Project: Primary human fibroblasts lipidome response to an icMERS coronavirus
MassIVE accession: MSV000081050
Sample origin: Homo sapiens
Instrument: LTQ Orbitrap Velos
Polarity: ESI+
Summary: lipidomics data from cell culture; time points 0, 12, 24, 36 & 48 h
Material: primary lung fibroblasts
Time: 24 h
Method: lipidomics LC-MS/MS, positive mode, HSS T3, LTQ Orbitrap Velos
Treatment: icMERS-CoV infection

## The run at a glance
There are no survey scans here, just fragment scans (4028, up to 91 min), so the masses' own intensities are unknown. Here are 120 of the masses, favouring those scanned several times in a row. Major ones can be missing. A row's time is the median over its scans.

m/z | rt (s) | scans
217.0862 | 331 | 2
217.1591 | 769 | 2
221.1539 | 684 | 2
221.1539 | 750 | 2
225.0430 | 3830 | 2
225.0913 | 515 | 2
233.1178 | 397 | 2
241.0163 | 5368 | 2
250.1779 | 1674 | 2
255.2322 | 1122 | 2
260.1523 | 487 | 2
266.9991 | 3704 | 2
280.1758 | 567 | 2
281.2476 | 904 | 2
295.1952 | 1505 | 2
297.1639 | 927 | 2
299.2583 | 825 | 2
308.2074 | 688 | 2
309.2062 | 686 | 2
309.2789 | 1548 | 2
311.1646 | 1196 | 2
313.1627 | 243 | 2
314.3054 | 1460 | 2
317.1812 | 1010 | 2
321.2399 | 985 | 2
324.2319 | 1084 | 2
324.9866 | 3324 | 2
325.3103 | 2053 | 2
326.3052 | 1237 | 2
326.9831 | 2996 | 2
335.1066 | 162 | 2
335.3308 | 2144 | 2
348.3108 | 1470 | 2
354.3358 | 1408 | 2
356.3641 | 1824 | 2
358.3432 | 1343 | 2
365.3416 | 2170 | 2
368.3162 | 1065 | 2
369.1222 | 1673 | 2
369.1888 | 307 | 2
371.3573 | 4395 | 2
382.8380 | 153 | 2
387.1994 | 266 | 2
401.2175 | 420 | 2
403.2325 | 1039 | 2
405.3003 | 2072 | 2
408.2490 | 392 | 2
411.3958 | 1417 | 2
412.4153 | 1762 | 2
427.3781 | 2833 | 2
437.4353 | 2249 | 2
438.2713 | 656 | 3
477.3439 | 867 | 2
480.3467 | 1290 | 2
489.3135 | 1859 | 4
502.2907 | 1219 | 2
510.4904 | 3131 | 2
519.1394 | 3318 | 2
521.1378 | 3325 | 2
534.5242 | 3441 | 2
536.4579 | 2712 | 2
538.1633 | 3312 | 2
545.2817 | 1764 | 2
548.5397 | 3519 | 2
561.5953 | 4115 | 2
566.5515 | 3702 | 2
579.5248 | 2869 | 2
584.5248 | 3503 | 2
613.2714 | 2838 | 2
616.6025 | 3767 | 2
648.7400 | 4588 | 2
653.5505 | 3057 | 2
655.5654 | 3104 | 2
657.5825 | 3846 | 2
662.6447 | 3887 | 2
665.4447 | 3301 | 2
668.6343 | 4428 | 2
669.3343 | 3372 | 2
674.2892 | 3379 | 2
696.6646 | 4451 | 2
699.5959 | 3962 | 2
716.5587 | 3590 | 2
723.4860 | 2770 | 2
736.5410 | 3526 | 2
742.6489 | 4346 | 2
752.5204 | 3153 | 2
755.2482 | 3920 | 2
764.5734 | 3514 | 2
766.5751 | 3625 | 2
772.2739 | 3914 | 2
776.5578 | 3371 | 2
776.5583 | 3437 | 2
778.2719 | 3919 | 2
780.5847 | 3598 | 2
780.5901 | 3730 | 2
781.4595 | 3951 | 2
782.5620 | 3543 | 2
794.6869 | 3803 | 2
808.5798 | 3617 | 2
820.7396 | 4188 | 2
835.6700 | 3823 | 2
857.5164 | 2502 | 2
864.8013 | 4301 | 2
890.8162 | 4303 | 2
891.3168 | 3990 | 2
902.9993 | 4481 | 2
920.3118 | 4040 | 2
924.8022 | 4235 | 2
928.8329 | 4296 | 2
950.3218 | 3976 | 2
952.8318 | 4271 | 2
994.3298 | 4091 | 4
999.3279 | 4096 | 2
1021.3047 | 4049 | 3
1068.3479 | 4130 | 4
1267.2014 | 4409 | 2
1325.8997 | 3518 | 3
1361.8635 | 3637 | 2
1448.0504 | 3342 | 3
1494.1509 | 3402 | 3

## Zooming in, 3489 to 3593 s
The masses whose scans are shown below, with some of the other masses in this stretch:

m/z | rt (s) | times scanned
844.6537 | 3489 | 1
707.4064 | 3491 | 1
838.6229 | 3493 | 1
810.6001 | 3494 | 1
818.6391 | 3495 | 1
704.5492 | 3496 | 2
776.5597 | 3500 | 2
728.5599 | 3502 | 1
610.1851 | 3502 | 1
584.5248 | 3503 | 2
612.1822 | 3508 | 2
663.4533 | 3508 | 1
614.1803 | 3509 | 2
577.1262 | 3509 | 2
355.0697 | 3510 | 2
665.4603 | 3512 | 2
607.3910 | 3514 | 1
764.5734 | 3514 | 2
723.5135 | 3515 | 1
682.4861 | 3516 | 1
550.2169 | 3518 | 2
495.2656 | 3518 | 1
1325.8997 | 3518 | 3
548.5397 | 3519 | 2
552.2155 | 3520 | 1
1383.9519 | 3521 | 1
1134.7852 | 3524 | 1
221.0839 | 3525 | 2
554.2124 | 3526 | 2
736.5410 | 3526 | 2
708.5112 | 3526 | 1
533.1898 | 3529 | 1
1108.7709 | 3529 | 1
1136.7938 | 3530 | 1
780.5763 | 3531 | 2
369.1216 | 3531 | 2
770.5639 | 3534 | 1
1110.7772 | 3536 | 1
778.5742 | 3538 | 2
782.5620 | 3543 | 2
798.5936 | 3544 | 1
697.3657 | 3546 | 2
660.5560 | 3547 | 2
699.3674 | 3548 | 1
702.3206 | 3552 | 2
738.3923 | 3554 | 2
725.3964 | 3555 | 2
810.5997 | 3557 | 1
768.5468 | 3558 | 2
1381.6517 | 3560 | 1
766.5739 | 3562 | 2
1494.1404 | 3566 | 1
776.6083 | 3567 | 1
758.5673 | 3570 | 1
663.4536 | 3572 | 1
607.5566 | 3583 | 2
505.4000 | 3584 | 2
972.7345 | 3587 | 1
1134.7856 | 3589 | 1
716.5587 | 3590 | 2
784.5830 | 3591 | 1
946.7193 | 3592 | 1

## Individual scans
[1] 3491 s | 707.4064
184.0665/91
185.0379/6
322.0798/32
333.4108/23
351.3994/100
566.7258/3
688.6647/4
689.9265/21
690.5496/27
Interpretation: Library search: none. Candidate ion formulas, none certain: C45H59N2OS2+ 0.38.

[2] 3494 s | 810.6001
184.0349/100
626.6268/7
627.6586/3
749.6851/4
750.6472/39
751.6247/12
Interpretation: Best ion formula, uncertain: C46H85NO8P+.

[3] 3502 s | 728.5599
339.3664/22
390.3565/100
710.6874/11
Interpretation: Likely the lipid PE 36:1 (C41H80NO8P, [M+H-H2O]+).

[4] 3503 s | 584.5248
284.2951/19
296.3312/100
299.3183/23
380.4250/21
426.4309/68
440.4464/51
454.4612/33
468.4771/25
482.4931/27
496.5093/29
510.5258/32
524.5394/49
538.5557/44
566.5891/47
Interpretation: Assigned product ions: 510.5258 C33H68NO2+, 496.5093 C32H66NO2+, 454.4612 C29H60NO2+, 440.4464 C28H58NO2+, 426.4309 C27H56NO2+, 296.3312 C20H42N+. Composition C35H70NO5+; not identified further. Class: Glycerolipids.

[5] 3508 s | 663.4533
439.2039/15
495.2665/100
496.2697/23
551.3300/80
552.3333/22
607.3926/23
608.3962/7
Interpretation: Assigned product ions: 551.3300 C34H48O4P+, 495.2665 C30H40O4P+. [M+H]+ of Tris(2,4-di-tert-butylphenyl)phosphate (C42H63O4P); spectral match. CC(C)(C)c1ccc(OP(=O)(Oc2ccc(C(C)(C)C)cc2C(C)(C)C)Oc2ccc(C(C)(C)C)cc2C(C)(C)C)c(C(C)(C)C)c1

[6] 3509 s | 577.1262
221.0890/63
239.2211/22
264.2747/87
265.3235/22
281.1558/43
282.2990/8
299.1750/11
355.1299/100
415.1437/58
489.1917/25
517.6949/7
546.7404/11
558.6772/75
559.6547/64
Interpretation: Likely siloxane background ion. A better scan would help confirm this.

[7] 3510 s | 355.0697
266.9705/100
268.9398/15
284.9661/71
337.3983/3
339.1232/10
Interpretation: Likely inorganic or metal-containing ion.

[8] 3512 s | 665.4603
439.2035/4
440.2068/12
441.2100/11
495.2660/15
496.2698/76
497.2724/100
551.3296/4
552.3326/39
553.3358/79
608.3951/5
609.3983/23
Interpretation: Best ion formula, uncertain: C42H64O4P+. What was isolated is the M+2 isotope of that ion.

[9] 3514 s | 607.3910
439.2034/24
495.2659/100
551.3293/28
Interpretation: Fragment formulas: 551.3293 C34H48O4P+, 495.2659 C30H40O4P+, 439.2034 C26H32O4P+. C38H56O4P+; most likely C38H55O4P as [M+H]+. No structure assigned. Class: Organic phosphoric acids and derivatives.
Candidates for C38H55O4P [M+H]+, with the chance of each: CC(C)(C)c1ccc(OP(=O)(Oc2ccc(C(C)(C)C)cc2C(C)(C)C)Oc2ccc(C(C)(C)C)cc2C(C)(C)C)cc1 (in silico) (0.16); (2-tert-butylphenyl) bis(2,4-ditert-butylphenyl) phosphate, CC(C)(C)c1ccc(OP(=O)(Oc2ccccc2C(C)(C)C)Oc2ccc(C(C)(C)C)cc2C(C)(C)C)c(C(C)(C)C)c1 (0.04); not listed (0.80)

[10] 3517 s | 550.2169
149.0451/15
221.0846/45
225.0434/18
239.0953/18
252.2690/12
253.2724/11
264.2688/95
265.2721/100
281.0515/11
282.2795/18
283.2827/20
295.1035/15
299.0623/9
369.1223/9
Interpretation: Likely siloxane background ion. A better scan would help confirm this.

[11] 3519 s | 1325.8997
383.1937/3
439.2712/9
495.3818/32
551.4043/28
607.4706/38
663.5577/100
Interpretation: Best ion formula, uncertain: C84H127O8P2+. Another ion of the same compound would help confirm this. Some main peaks are unassigned, so the spectrum may be mixed.

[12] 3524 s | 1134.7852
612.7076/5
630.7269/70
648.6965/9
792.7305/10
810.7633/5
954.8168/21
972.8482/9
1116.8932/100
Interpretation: Best ion formula, uncertain: C60H112NO18+. A better scan would help confirm this. Some main peaks are unassigned, so the spectrum may be mixed.

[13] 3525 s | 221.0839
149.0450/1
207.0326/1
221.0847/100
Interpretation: Likely siloxane background ion.

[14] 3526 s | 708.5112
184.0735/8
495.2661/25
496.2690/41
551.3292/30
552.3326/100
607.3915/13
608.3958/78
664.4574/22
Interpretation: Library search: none. Candidate ion formulas, none certain: C37H76NO7P2+ 0.09.

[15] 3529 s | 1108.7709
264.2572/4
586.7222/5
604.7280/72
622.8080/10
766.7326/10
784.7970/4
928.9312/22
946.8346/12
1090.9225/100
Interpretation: Best ion formula, uncertain: C58H110NO18+. A better scan would help confirm this. Some main peaks are unassigned, so the spectrum may be mixed.

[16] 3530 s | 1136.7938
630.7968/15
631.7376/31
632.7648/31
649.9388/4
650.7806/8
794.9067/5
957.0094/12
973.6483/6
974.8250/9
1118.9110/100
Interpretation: Best ion formula, uncertain: C60H112NO18+. What was isolated is the M+2 isotope of that ion.

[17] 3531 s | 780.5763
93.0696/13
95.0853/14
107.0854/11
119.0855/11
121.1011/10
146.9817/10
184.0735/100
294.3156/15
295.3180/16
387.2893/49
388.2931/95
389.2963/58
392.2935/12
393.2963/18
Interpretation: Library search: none. Formula: undetermined. By mass alone: 121.1011 C9H13+, 119.0855 C9H11+, 107.0854 C8H11+, 95.0853 C7H11+, 93.0696 C7H9+.

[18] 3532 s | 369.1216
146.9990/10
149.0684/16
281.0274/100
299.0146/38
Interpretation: Likely siloxane background ion. A better scan would help confirm this.

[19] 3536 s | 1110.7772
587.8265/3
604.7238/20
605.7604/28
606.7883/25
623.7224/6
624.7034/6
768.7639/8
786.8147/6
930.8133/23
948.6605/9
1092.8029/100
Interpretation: Best ion formula, uncertain: C58H110NO18+. What was isolated is the M+2 isotope of that ion.

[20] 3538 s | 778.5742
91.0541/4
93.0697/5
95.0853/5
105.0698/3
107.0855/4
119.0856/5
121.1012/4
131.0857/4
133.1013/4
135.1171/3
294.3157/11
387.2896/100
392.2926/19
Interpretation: Fragment formulas: 392.2926 C20H43NO4P+, 387.2896 C25H39O3+, 294.3157 C20H40N+, 119.0856 C9H11+, 95.0853 C7H11+, 93.0697 C7H9+. Composition C45H81NO7P+; not identified further. Class: Glycerophospholipids.

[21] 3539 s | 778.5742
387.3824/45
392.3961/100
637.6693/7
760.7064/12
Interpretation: Composition C45H81NO7P+; not identified further. A better scan would help confirm this. Some main peaks are unassigned, so the spectrum may be mixed.

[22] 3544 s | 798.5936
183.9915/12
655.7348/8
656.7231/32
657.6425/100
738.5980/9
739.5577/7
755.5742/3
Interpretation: Best ion formula, uncertain: C45H83NO8P+. What was isolated is the M+2 isotope of that ion.

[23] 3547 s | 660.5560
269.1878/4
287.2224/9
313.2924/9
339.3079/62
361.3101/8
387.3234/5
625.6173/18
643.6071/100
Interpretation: Composition C41H74NO5+; not identified further. A better scan would help confirm this. Some main peaks are unassigned, so the spectrum may be mixed.

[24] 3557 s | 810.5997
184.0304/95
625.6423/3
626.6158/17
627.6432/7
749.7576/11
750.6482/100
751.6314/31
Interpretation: Best ion formula, uncertain: C46H85NO8P+.

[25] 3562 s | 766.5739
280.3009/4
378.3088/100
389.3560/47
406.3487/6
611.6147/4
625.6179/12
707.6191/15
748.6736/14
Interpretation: Composition C44H81NO7P+; not identified further. A better scan would help confirm this. Some main peaks are unassigned, so the spectrum may be mixed.

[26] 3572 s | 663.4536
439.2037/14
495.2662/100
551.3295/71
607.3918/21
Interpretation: Assigned ions: 607.3918 C38H56O4P+, 551.3295 C34H48O4P+, 495.2662 C30H40O4P+. Likely Tris(2,4-di-tert-butylphenyl)phosphate, CC(C)(C)c1ccc(OP(=O)(Oc2ccc(C(C)(C)C)cc2C(C)(C)C)Oc2ccc(C(C)(C)C)cc2C(C)(C)C)c(C(C)(C)C)c1 (C42H63O4P, [M+H]+). Class: Organic phosphoric acids and derivatives.
Candidates for C42H63O4P [M+H]+, with the chance of each: Tris(2,4-di-tert-butylphenyl)phosphate, CC(C)(C)c1ccc(OP(=O)(Oc2ccc(C(C)(C)C)cc2C(C)(C)C)Oc2ccc(C(C)(C)C)cc2C(C)(C)C)c(C(C)(C)C)c1 (0.80); tris(3,5-ditert-butylphenyl) phosphate, CC(C)(C)c1cc(OP(=O)(Oc2cc(C(C)(C)C)cc(C(C)(C)C)c2)Oc2cc(C(C)(C)C)cc(C(C)(C)C)c2)cc(C(C)(C)C)c1 (0.04); not listed (0.16)

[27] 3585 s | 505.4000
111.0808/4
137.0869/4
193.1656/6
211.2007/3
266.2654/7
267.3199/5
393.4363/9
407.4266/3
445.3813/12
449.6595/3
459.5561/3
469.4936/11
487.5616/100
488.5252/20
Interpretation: Best ion formula, uncertain: C30H53N2O4+. A better scan would help confirm this. Some main peaks are unassigned, so the spectrum may be mixed.

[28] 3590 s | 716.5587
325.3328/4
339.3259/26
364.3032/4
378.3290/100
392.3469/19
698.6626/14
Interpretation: C40H79NO7P+; most likely C40H78NO7P as [M+H]+. No structure assigned. A better scan would help confirm this.

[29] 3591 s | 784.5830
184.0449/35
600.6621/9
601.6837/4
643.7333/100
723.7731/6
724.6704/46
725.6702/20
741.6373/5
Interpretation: Best ion formula, uncertain: C44H83NO8P+. A better scan would help confirm this. Some main peaks are unassigned, so the spectrum may be mixed.

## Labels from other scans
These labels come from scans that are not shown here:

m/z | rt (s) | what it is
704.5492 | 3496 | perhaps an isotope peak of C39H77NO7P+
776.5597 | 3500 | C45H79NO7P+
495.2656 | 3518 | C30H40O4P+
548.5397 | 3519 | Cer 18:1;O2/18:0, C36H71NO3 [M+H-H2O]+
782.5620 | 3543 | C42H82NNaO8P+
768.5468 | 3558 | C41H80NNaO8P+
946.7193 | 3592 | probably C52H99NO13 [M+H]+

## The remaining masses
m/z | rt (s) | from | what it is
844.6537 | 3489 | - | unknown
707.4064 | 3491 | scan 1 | unknown
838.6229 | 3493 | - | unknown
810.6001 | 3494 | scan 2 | tentatively C46H85NO8P+
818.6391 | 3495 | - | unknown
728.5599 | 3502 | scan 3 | likely PE 36:1, C41H80NO8P [M+H-H2O]+
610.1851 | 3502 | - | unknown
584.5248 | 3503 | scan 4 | C35H70NO5+
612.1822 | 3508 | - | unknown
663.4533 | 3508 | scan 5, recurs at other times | putatively Tris(2,4-di-tert-butylphenyl)phosphate, C42H63O4P [M+H]+, usually a lab contaminant (perhaps background, or a peak's tail)
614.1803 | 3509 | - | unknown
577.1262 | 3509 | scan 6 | probably a siloxane background ion
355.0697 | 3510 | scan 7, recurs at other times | probably an inorganic or metal-containing ion (perhaps background, or a peak's tail)
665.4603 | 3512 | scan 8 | perhaps an isotope peak of C42H64O4P+
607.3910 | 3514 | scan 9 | probably C38H55O4P [M+H]+
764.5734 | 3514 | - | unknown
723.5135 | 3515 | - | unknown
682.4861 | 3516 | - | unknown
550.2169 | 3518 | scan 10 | probably a siloxane background ion
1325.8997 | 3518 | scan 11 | tentatively C84H127O8P2+ (the spectrum may be mixed)
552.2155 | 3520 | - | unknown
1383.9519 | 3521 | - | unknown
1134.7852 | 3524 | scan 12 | tentatively C60H112NO18+ (the spectrum may be mixed)
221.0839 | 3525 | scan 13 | probably a siloxane background ion
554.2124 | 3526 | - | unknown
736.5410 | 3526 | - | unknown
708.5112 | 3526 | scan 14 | unknown
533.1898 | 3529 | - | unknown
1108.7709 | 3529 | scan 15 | tentatively C58H110NO18+ (the spectrum may be mixed)
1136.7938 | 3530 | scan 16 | perhaps an isotope peak of C60H112NO18+
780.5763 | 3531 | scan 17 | unknown
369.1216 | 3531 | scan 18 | probably a siloxane background ion
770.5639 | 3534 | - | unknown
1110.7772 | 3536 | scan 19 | perhaps an isotope peak of C58H110NO18+
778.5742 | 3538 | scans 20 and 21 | C45H81NO7P+
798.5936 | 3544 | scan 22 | perhaps an isotope peak of C45H83NO8P+
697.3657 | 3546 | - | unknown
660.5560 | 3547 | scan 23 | probably C41H74NO5+ (the spectrum may be mixed)
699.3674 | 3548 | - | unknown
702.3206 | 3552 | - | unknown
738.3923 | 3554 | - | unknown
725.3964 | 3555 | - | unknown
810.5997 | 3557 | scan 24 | tentatively C46H85NO8P+
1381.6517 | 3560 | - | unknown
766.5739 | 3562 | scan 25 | probably C44H81NO7P+ (the spectrum may be mixed)
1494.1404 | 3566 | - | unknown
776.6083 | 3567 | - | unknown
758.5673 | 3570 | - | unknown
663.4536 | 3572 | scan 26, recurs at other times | likely Tris(2,4-di-tert-butylphenyl)phosphate, C42H63O4P [M+H]+, usually a lab contaminant (perhaps background, or a peak's tail)
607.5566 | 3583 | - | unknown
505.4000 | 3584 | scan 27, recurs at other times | tentatively C30H53N2O4+ (the spectrum may be mixed) (perhaps background, or a peak's tail)
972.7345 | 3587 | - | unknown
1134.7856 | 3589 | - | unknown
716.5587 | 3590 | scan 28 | probably C40H78NO7P [M+H]+
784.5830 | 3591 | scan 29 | tentatively C44H83NO8P+ (the spectrum may be mixed)